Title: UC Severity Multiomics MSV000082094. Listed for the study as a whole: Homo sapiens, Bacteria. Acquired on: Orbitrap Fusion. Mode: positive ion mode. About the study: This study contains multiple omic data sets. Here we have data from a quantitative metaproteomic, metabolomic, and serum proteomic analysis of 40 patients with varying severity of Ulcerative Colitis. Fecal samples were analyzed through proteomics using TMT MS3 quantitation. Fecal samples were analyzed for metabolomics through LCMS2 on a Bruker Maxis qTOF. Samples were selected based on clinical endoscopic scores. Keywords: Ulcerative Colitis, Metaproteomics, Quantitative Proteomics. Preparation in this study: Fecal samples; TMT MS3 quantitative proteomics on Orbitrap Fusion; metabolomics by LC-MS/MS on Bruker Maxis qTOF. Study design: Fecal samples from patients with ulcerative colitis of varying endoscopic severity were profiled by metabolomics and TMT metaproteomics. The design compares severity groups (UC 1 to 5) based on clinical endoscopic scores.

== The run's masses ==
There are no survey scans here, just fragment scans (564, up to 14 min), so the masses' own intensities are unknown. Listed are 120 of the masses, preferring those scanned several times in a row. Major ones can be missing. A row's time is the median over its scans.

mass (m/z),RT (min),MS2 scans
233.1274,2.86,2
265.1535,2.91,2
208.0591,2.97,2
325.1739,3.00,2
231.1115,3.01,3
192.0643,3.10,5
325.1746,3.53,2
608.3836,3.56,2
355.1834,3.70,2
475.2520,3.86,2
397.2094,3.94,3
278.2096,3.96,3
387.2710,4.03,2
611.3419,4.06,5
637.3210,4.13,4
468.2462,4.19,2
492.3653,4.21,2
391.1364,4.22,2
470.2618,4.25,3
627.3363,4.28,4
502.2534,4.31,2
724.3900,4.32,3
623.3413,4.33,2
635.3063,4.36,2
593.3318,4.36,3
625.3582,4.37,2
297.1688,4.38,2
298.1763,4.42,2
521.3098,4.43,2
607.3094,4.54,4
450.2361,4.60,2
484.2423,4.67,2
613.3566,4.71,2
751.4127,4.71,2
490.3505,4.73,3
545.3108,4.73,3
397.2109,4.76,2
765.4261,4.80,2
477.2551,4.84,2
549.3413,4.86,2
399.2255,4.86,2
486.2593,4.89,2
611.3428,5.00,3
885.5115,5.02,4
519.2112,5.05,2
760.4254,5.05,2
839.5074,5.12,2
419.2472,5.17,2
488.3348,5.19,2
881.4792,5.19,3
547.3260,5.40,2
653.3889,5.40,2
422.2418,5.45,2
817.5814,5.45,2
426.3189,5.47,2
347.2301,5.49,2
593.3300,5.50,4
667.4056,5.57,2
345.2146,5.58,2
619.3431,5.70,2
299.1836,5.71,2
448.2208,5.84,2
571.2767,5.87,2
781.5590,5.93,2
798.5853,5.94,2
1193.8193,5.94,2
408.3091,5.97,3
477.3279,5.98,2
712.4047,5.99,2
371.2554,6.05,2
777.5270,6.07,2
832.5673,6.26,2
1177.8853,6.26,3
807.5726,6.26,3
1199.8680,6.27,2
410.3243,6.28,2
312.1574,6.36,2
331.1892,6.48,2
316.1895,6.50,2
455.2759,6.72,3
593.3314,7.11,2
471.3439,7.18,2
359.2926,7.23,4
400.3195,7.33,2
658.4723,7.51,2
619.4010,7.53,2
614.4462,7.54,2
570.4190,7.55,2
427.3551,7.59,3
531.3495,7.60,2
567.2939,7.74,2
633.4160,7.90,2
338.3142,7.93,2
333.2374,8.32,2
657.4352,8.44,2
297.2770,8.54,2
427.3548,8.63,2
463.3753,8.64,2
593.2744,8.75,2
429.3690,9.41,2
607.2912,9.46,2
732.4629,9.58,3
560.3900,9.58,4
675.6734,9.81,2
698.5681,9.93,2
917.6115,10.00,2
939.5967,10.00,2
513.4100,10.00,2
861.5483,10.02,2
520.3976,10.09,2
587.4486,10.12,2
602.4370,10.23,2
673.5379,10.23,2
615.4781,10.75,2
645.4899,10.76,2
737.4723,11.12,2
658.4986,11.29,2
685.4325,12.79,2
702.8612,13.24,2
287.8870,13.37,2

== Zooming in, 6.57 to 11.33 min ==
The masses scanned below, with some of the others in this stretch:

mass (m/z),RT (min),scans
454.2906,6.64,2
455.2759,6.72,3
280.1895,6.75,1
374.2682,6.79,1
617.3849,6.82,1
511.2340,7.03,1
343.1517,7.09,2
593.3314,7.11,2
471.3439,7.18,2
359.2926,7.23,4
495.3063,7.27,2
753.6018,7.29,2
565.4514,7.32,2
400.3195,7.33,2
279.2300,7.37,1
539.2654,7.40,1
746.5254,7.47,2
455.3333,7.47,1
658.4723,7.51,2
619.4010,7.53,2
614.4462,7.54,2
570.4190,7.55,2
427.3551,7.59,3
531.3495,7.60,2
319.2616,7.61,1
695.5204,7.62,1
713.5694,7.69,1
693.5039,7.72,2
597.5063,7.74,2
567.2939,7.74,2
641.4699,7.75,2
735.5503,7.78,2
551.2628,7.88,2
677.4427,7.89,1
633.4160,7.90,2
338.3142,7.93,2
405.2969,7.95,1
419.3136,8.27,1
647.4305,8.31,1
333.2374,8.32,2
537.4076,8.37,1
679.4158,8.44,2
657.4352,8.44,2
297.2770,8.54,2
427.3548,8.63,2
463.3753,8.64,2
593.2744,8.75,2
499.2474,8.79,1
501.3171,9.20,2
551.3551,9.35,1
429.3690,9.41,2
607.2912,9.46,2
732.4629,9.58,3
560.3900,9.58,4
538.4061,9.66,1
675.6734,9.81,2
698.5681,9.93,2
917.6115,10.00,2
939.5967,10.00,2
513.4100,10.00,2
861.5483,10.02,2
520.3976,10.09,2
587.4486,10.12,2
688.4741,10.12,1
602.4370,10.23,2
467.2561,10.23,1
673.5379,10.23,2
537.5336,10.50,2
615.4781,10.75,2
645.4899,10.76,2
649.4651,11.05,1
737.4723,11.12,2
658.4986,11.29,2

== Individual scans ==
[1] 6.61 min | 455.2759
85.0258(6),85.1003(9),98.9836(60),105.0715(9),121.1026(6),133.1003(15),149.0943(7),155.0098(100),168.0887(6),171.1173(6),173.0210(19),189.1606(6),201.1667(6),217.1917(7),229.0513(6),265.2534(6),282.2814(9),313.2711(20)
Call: Low-mass fragments fit 171.1173 C13H15+, 133.1003 C10H13+, 85.1003 C6H13+.

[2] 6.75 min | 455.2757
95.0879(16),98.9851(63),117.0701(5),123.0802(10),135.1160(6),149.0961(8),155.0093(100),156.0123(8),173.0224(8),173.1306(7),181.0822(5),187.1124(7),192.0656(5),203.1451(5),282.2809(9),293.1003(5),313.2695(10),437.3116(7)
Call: Low-mass fragments fit 135.1160 C10H15+, 117.0701 C9H9+.

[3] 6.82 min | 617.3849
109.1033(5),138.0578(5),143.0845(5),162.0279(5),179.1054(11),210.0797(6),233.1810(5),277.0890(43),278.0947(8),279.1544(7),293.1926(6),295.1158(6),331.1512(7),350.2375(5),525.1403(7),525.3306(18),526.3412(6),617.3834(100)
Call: No confident match or formula.

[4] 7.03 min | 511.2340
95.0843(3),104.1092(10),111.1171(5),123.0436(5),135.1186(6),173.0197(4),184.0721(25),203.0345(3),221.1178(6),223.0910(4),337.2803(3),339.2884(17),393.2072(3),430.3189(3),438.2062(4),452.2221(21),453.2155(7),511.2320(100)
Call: Low-mass fragments fit 111.1171 C8H15+.

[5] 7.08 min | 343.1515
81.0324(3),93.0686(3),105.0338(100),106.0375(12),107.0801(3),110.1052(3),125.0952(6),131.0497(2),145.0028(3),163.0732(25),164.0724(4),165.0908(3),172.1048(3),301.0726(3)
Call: Tentatively Di(propylene glycol) dibenzoate, CC(COCC(C)OC(=O)c1ccccc1)OC(=O)c1ccccc1 or a related isomer (C20H22O5, [M+H]+). A better scan would help confirm this.
Ranked candidates for C20H22O5 [M+H]+:
  Di(propylene glycol) dibenzoate, CC(COCC(C)OC(=O)c1ccccc1)OC(=O)c1ccccc1: 38%
  3-(2-benzoyloxypropoxy)propyl benzoate, CC(COCCCOC(=O)c1ccccc1)OC(=O)c1ccccc1: 9%
  2-(2-benzoyloxypropoxy)propyl benzoate, CC(COC(=O)c1ccccc1)OCC(C)OC(=O)c1ccccc1: 7%
  none of these: 46%
Peak formulas, by exact mass:
  105.0338 C7H5O+
  125.0952 C8H13O+

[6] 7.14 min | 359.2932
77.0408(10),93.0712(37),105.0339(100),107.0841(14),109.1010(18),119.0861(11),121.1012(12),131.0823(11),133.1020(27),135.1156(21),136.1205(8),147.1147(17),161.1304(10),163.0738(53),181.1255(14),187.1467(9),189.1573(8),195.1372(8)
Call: Tentative composition C24H39O2+.
Peak formulas, by exact mass:
  105.0339 C7H5O+
  107.0841 C8H11+
  109.1010 C8H13+
  119.0861 C9H11+
  121.1012 C9H13+
  135.1156 C10H15+
  163.0738 C10H11O2+
  187.1467 C14H19+
  195.1372 C12H19O2+

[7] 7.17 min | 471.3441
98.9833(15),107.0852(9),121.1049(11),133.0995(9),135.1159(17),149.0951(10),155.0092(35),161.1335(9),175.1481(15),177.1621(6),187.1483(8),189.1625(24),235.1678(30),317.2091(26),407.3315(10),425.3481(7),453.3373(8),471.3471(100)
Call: [M+H]+ of C30H46O4; best candidate, uncertain: enoxolone, CC1(C(=O)O)CCC2(C)CCC3(C)C(=CC(=O)C4C5(C)CCC(O)C(C)(C)C5CCC43C)C2C1. Class: Prenol lipids.
Ranked candidates for C30H46O4 [M+H]+:
  enoxolone, CC1(C(=O)O)CCC2(C)CCC3(C)C(=CC(=O)C4C5(C)CCC(O)C(C)(C)C5CCC43C)C2C1: 63%
  Obtusilin, CC1CCC2(C(=O)O)CCC3(C)C(=CC(=O)C4C5(C)CCC(O)C(C)(C)C5CCC43C)C2C1C: 7%
  CC1(OC=O)CCC2(C)CCC3(C)C(=CC(=O)C4C5(C)CCC(O)C(C)(C)C5CCC43C)C2C1: 5%
  CC1(C)CCC2(C(=O)O)CCC3(C)C(=CC(=O)C4C5(C)CCC(O)C(C)(C)C5CCC43C)C2C1: 5%
  none of these: 20%
Peak formulas, by exact mass:
  107.0852 C8H11+
  133.0995 C10H13+
  135.1159 C10H15+
  149.0951 C10H13O+
  175.1481 C13H19+
  177.1621 C13H21+
  187.1483 C14H19+
  189.1625 C14H21+
  235.1678 C15H23O2+
  317.2091 C20H29O3+
  407.3315 C29H43O+ (CH2O2 + H2O lost)
  453.3373 C30H45O3+ (H2O lost)
  471.3471 C30H47O4+ precursor

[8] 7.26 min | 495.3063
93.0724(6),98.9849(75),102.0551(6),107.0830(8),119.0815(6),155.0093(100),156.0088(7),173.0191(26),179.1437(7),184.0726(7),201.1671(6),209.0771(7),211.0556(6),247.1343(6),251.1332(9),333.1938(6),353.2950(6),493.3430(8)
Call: Tentative composition C24H48O8P+.
Peak formulas, by exact mass:
  98.9849 H4O4P+
  155.0093 C3H8O5P+
  173.0191 C3H10O6P+
  179.1437 C12H19O+

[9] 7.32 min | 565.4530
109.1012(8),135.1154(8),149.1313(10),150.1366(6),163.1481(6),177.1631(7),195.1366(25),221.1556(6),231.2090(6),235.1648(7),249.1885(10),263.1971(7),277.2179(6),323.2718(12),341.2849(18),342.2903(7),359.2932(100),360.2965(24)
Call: Low-mass fragments fit 163.1481 C12H19+, 109.1012 C8H13+.

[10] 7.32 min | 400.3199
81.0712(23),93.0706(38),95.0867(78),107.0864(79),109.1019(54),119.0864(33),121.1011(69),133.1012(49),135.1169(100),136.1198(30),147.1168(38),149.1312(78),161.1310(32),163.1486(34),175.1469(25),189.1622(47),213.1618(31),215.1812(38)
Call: Tentative composition C26H42NO2+. Another ion of the same compound would help confirm this.
Peak formulas, by exact mass:
  93.0706 C7H9+
  107.0864 C8H11+
  109.1019 C8H13+
  121.1011 C9H13+
  133.1012 C10H13+
  135.1169 C10H15+
  147.1168 C11H15+
  149.1312 C11H17+
  161.1310 C12H17+
  163.1486 C12H19+
  175.1469 C13H19+
  189.1622 C14H21+
  213.1618 C16H21+

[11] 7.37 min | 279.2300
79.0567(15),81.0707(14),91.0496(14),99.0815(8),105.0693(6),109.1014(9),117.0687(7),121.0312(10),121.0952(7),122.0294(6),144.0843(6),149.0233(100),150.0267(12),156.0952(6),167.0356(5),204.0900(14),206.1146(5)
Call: Low-mass fragments fit 109.1014 C8H13+, 105.0693 C8H9+.

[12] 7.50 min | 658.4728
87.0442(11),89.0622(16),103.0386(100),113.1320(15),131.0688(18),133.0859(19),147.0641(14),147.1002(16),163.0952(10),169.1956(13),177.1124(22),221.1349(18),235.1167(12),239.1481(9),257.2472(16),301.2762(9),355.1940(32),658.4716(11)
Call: Tentative composition C32H68NO12+.
Peak formulas, by exact mass:
  87.0442 C4H7O2+
  103.0386 C4H7O3+
  113.1320 C8H17+
  131.0688 C6H11O3+
  133.0859 C6H13O3+
  147.0641 C6H11O4+
  147.1002 C7H15O3+
  163.0952 C7H15O4+
  169.1956 C12H25+
  177.1124 C8H17O4+
  235.1167 C10H19O6+
  239.1481 C10H23O6+
  257.2472 C16H33O2+
  355.1940 C15H31O9+
  658.4716 C32H68NO12+ precursor

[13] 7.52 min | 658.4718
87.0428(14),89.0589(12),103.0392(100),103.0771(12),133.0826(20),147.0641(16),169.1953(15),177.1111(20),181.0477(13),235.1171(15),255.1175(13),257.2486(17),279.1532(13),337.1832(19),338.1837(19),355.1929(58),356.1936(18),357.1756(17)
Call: Low-mass fragments fit 169.1953 C12H25+, 103.0392 C4H7O3+, 89.0589 C4H9O2+, 87.0428 C4H7O2+.

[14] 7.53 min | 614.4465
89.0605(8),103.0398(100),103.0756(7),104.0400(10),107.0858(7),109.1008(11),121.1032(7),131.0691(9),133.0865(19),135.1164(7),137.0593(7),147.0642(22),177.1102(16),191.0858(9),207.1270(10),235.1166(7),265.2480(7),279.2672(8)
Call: Low-mass fragments fit 135.1164 C10H15+, 109.1008 C8H13+, 107.0858 C8H11+, 89.0605 C4H9O2+.

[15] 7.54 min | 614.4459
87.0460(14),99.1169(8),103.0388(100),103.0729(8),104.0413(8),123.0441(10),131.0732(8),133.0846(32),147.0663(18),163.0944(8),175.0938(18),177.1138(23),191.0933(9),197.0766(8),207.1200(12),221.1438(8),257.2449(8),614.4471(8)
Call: Tentative composition C30H64NO11+.
Peak formulas, by exact mass:
  99.1169 C7H15+
  103.0388 C4H7O3+
  123.0441 C7H7O2+
  133.0846 C6H13O3+
  257.2449 C16H33O2+
  614.4471 C30H64NO11+ precursor

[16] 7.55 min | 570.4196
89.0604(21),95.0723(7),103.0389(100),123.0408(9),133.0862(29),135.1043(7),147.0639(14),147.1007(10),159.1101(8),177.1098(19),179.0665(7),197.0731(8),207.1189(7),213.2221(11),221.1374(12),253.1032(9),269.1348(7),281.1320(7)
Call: Tentative composition C28H60NO10+. A better scan would help confirm this.
Peak formulas, by exact mass:
  89.0604 C4H9O2+
  103.0389 C4H7O3+
  133.0862 C6H13O3+
  147.0639 C6H11O4+
  147.1007 C7H15O3+
  213.2221 C14H29O+
  221.1374 C10H21O5+

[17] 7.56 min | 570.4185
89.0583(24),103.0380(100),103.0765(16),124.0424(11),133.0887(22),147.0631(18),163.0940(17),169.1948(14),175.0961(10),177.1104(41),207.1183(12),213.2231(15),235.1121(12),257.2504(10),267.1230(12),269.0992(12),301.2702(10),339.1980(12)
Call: Tentative composition C28H60NO10+.
Peak formulas, by exact mass:
  89.0583 C4H9O2+
  103.0380 C4H7O3+
  169.1948 C12H25+
  175.0961 C8H15O4+
  177.1104 C8H17O4+
  235.1121 C17H15O+
  267.1230 C14H19O5+
  269.0992 C13H17O6+
  301.2702 C18H37O3+
  339.1980 C15H31O8+

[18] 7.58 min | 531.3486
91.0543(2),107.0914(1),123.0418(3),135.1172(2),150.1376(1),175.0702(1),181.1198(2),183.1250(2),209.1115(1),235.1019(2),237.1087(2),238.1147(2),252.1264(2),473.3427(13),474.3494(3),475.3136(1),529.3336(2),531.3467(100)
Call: Low-mass fragments fit 135.1172 C10H15+, 91.0543 C7H7+.

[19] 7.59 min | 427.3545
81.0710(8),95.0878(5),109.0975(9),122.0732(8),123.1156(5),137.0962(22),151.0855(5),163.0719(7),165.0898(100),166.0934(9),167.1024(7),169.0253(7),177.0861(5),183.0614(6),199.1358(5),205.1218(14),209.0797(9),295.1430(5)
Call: Likely formula C29H46O2 ([M+H]+, ion C29H47O2+). Class: Prenol lipids.
Ranked candidates for C29H46O2 [M+H]+:
  CC(C)=CCCC(C)=CCCC(C)CCCC1(C)CCc2c(C)c(O)c(C)c(C)c2O1: 8%
  Cc1c(C)c2c(c(C)c1O)CCC(C)(CCCC(C)CC=CC(C)C=CCC(C)C)O2: 3%
  CC(C)=CCCC(C)CCCC(C)=CCCC1(C)CCc2c(C)c(O)c(C)c(C)c2O1 (in silico): 3%
  none of these: 86%
Peak formulas, by exact mass:
  123.1156 C9H15+
  137.0962 C9H13O+
  165.0898 C10H13O2+
  205.1218 C13H17O2+

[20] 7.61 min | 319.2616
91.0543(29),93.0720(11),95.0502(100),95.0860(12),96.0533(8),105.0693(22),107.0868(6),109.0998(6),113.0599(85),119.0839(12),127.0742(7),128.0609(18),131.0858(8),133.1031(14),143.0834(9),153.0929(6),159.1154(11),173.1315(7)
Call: Composition C21H35O2+; not identified further.
Peak formulas, by exact mass:
  91.0543 C7H7+
  95.0860 C7H11+
  105.0693 C8H9+
  109.0998 C8H13+
  113.0599 C6H9O2+
  119.0839 C9H11+
  127.0742 C7H11O2+
  131.0858 C10H11+
  159.1154 C12H15+
  173.1315 C13H17+

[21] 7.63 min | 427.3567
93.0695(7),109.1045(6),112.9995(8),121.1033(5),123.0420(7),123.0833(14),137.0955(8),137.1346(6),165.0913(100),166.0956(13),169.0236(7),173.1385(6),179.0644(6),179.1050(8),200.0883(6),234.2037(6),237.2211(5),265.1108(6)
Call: Likely formula C29H46O2 ([M+H]+, ion C29H47O2+). A better scan would help confirm this.
Peak formulas, by exact mass:
  93.0695 C7H9+
  137.0955 C9H13O+
  165.0913 C10H13O2+
  179.1050 C11H15O2+
  237.2211 C16H29O+

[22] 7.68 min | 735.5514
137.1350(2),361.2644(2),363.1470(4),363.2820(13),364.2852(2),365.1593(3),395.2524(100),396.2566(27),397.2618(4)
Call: Tentative composition C45H76NaO6+. Another ion of the same compound would help confirm this.
Peak formulas, by exact mass:
  395.2524 C24H36NaO3+

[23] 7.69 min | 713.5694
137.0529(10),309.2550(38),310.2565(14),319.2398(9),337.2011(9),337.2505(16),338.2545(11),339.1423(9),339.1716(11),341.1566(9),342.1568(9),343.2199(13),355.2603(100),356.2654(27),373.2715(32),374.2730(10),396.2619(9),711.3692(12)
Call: Tentative composition C45H77O6+.
Peak formulas, by exact mass:
  309.2550 C23H33+
  319.2398 C24H31+
  337.2011 C19H29O5+
  337.2505 C24H33O+
  355.2603 C24H35O2+
  373.2715 C24H37O3+

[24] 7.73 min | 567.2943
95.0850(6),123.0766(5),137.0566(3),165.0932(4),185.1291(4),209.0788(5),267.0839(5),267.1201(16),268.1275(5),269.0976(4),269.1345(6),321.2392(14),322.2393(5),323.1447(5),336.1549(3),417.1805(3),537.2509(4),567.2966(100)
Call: Low-mass fragments fit 95.0850 C7H11+.

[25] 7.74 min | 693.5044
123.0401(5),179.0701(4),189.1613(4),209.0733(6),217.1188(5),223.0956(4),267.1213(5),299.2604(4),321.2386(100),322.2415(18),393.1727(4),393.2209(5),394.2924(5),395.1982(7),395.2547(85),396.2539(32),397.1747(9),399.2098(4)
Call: Tentative composition C42H70NaO6+.
Peak formulas, by exact mass:
  123.0401 C5H8NaO2+
  217.1188 C12H18NaO2+
  393.2209 C20H34NaO6+
  399.2098 C22H32NaO5+

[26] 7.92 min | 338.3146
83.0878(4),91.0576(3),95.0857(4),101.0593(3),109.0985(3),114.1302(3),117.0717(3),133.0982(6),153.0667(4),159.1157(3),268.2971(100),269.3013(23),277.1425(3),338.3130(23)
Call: Candidate ion formulas, none certain: C20H40N3O+, score 0.14.

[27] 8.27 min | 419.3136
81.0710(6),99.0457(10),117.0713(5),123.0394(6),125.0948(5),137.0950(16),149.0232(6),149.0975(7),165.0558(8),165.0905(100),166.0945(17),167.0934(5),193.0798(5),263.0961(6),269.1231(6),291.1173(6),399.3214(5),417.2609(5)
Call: Tentative composition C26H43O4+. A better scan would help confirm this.
Ranked candidates for C26H42O4 [M+H]+:
  11'-Carboxy-alpha-chromanol, Cc1c(C)c2c(c(C)c1O)CCC(C)(CCCC(C)CCCC(C)CCC(=O)O)O2: 25%
  none of these: 75%
Peak formulas, by exact mass:
  125.0948 C8H13O+
  137.0950 C9H13O+
  149.0232 C8H5O3+
  165.0905 C10H13O2+

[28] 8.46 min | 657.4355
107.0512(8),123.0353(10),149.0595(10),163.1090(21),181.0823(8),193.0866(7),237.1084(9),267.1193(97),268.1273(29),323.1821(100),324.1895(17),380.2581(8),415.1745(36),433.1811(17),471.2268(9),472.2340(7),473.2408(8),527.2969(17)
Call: [M+H]+ of C39H60O8; best candidate, uncertain: CC(C)(C)c1cc(CCC(=O)OCC(CO)(CO)COC(=O)CCc2cc(C(C)(C)C)c(O)c(C(C)(C)C)c2)cc(C(C)(C)C)c1O. Class: Benzene and substituted derivatives. A better scan would help confirm this.
Ranked candidates for C39H60O8 [M+H]+:
  CC(C)(C)c1cc(CCC(=O)OCC(CO)(CO)COC(=O)CCc2cc(C(C)(C)C)c(O)c(C(C)(C)C)c2)cc(C(C)(C)C)c1O: 59%
  CC(C)(C)c1cc(CCC(=O)OCC(C)(COC(=O)CCc2cc(C(C)(C)C)c(O)c(C(C)(C)C)c2)C(O)O)cc(C(C)(C)C)c1O: 5%
  none of these: 36%
Peak formulas, by exact mass:
  149.0595 C9H9O2+
  193.0866 C11H13O3+
  323.1821 C18H27O5+
  415.1745 C23H27O7+
  433.1811 C23H29O8+
  527.2969 C31H43O7+

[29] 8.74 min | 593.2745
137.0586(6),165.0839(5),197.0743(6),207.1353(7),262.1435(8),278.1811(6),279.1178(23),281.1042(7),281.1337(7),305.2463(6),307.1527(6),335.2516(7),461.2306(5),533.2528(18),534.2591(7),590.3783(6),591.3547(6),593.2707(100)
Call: Neutral losses: C2H4O2 to 533.2528.

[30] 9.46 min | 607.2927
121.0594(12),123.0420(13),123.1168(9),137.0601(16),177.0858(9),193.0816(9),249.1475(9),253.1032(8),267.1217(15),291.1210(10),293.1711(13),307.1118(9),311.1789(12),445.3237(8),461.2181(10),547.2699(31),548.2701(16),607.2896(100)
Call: Neutral losses: C2H4O2 to 547.2699. Low-mass fragments fit 123.1168 C9H15+.

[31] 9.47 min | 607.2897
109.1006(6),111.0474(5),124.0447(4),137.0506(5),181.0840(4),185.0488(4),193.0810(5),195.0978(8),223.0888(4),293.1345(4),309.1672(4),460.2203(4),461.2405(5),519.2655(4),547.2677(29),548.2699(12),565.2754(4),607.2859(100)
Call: Neutral losses: C2H4O2 to 547.2677. Low-mass fragments fit 109.1006 C8H13+.

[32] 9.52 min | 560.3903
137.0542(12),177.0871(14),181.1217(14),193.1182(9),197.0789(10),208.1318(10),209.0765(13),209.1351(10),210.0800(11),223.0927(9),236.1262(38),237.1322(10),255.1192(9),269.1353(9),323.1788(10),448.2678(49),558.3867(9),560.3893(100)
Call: Likely formula C31H55NO6 ([M+Na]+, ion C31H55NNaO6+). A better scan would help confirm this.
Peak formulas, by exact mass:
  177.0871 C9H14NaO2+
  181.1217 C11H17O2+
  193.1182 C10H18NaO2+
  208.1318 C12H18NO2+
  209.0765 C9H14NaO4+
  223.0927 C10H16NaO4+
  255.1192 C11H20NaO5+
  448.2678 C23H39NNaO6+

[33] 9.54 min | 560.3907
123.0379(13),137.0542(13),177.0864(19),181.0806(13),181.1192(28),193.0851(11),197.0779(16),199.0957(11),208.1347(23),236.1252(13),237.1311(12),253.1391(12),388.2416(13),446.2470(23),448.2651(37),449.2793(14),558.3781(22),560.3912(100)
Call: Likely formula C31H55NO6 ([M+Na]+, ion C31H55NNaO6+). A better scan would help confirm this.
Peak formulas, by exact mass:
  181.1192 C9H18NaO2+
  193.0851 C11H13O3+
  197.0779 C8H14NaO4+
  199.0957 C10H15O4+
  237.1311 C10H21O6+
  253.1391 C12H22NaO4+
  388.2416 C21H35NNaO4+
  446.2470 C23H37NNaO6+
  448.2651 C23H39NNaO6+
  560.3912 C31H55NNaO6+ precursor

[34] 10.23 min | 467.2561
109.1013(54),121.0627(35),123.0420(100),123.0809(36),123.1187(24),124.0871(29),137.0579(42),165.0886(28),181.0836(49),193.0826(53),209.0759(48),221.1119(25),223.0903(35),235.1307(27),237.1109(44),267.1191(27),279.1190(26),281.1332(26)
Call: Likely Probimane, CC(CN1CC(=O)N(CN2CCOCC2)C(=O)C1)N1CC(=O)N(CN2CCOCC2)C(=O)C1 (C21H34N6O6, [M+H]+).
Ranked candidates for C21H34N6O6 [M+H]+:
  Probimane, CC(CN1CC(=O)N(CN2CCOCC2)C(=O)C1)N1CC(=O)N(CN2CCOCC2)C(=O)C1: 81%
  none of these: 19%
Peak formulas, by exact mass:
  109.1013 C8H13+
  123.0809 C8H11O+
  124.0871 C6H10N3+
  165.0886 C6H9N6+
  267.1191 C10H15N6O3+
  279.1190 C11H15N6O3+
  281.1332 C11H17N6O3+

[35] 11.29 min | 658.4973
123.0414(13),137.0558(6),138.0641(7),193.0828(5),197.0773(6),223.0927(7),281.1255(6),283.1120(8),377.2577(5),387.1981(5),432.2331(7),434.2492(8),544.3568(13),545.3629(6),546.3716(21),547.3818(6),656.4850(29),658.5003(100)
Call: No annotation.

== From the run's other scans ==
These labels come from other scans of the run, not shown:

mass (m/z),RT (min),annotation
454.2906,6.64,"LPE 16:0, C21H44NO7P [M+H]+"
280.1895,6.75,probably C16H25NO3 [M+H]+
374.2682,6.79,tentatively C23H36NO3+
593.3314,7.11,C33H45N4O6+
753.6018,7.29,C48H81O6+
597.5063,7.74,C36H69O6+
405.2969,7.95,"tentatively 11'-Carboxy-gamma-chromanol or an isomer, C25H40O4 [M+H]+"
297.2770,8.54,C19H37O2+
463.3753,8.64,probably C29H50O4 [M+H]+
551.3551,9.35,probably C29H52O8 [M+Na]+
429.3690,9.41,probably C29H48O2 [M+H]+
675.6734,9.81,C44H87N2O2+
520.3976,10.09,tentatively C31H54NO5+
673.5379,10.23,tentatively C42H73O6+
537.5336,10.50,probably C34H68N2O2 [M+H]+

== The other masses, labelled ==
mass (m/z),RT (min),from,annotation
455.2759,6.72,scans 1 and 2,unknown
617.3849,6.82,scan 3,unknown
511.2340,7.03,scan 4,unknown
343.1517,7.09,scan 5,"tentatively Di(propylene glycol) dibenzoate or an isomer, C20H22O5 [M+H]+, usually a lab contaminant"
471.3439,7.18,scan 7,"tentatively enoxolone, C30H46O4 [M+H]+"
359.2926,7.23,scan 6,tentatively C24H39O2+
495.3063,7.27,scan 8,tentatively C24H48O8P+
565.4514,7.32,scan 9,unknown
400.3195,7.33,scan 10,tentatively C26H42NO2+
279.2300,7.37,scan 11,unknown
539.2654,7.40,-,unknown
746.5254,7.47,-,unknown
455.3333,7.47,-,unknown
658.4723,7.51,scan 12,tentatively C32H68NO12+
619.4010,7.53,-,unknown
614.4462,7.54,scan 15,tentatively C30H64NO11+
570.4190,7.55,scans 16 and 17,tentatively C28H60NO10+
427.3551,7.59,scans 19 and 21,probably C29H46O2 [M+H]+
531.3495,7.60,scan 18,unknown
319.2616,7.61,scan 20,C21H35O2+
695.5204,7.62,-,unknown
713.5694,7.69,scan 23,tentatively C45H77O6+
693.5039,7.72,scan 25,tentatively C42H70NaO6+
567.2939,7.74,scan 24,unknown
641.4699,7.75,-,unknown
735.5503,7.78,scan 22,tentatively C45H76NaO6+
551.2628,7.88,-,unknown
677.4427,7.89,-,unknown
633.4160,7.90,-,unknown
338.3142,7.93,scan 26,unknown
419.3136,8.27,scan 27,tentatively C26H43O4+
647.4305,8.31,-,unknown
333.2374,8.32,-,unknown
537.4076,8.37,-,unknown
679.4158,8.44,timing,"probably [M+Na]+ of the molecule that gives 657.4352 (C39H60O8), usually a lab contaminant"
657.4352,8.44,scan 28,"tentatively CC(C)(C)c1cc(CCC(=O)OCC(CO)(CO)COC(=O)CCc2cc(C(C)(C)C)c(O)c(C(C)(C)C)c2)cc(C(C)(C)C)c1O, C39H60O8 [M+H]+, usually a lab contaminant"
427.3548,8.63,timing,probably [M+H-2H2O]+ of the molecule that gives 463.3753 (C29H50O4)
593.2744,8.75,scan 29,unknown
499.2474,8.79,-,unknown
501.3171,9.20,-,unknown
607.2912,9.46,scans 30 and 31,unknown
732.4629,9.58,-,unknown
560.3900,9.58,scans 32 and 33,probably C31H55NO6 [M+Na]+
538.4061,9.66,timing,probably [M+H]+ of the molecule that gives 560.3900 (C31H55NO6)
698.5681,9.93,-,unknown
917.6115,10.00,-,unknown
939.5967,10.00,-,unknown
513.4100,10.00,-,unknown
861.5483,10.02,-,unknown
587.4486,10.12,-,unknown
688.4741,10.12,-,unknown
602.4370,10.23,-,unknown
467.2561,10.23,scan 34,"likely Probimane, C21H34N6O6 [M+H]+"
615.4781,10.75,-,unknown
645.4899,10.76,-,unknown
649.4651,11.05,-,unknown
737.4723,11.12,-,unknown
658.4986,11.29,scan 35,unknown

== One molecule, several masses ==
- At 8.44 min, 2 masses probably come from one molecule, tentatively CC(C)(C)c1cc(CCC(=O)OCC(CO)(CO)COC(=O)CCc2cc(C(C)(C)C)c(O)c(C(C)(C)C)c2)cc(C(C)(C)C)c1O (C39H60O8), usually a lab contaminant: 657.4352 [M+H]+ and 679.4158 [M+Na]+.
- At 8.64 min, 2 masses probably come from one molecule, C29H50O4: 463.3753 [M+H]+ and 427.3548 [M+H-2H2O]+.
- At 9.58 min, 2 masses probably come from one molecule, C31H55NO6: 560.3900 [M+Na]+ and 538.4061 [M+H]+.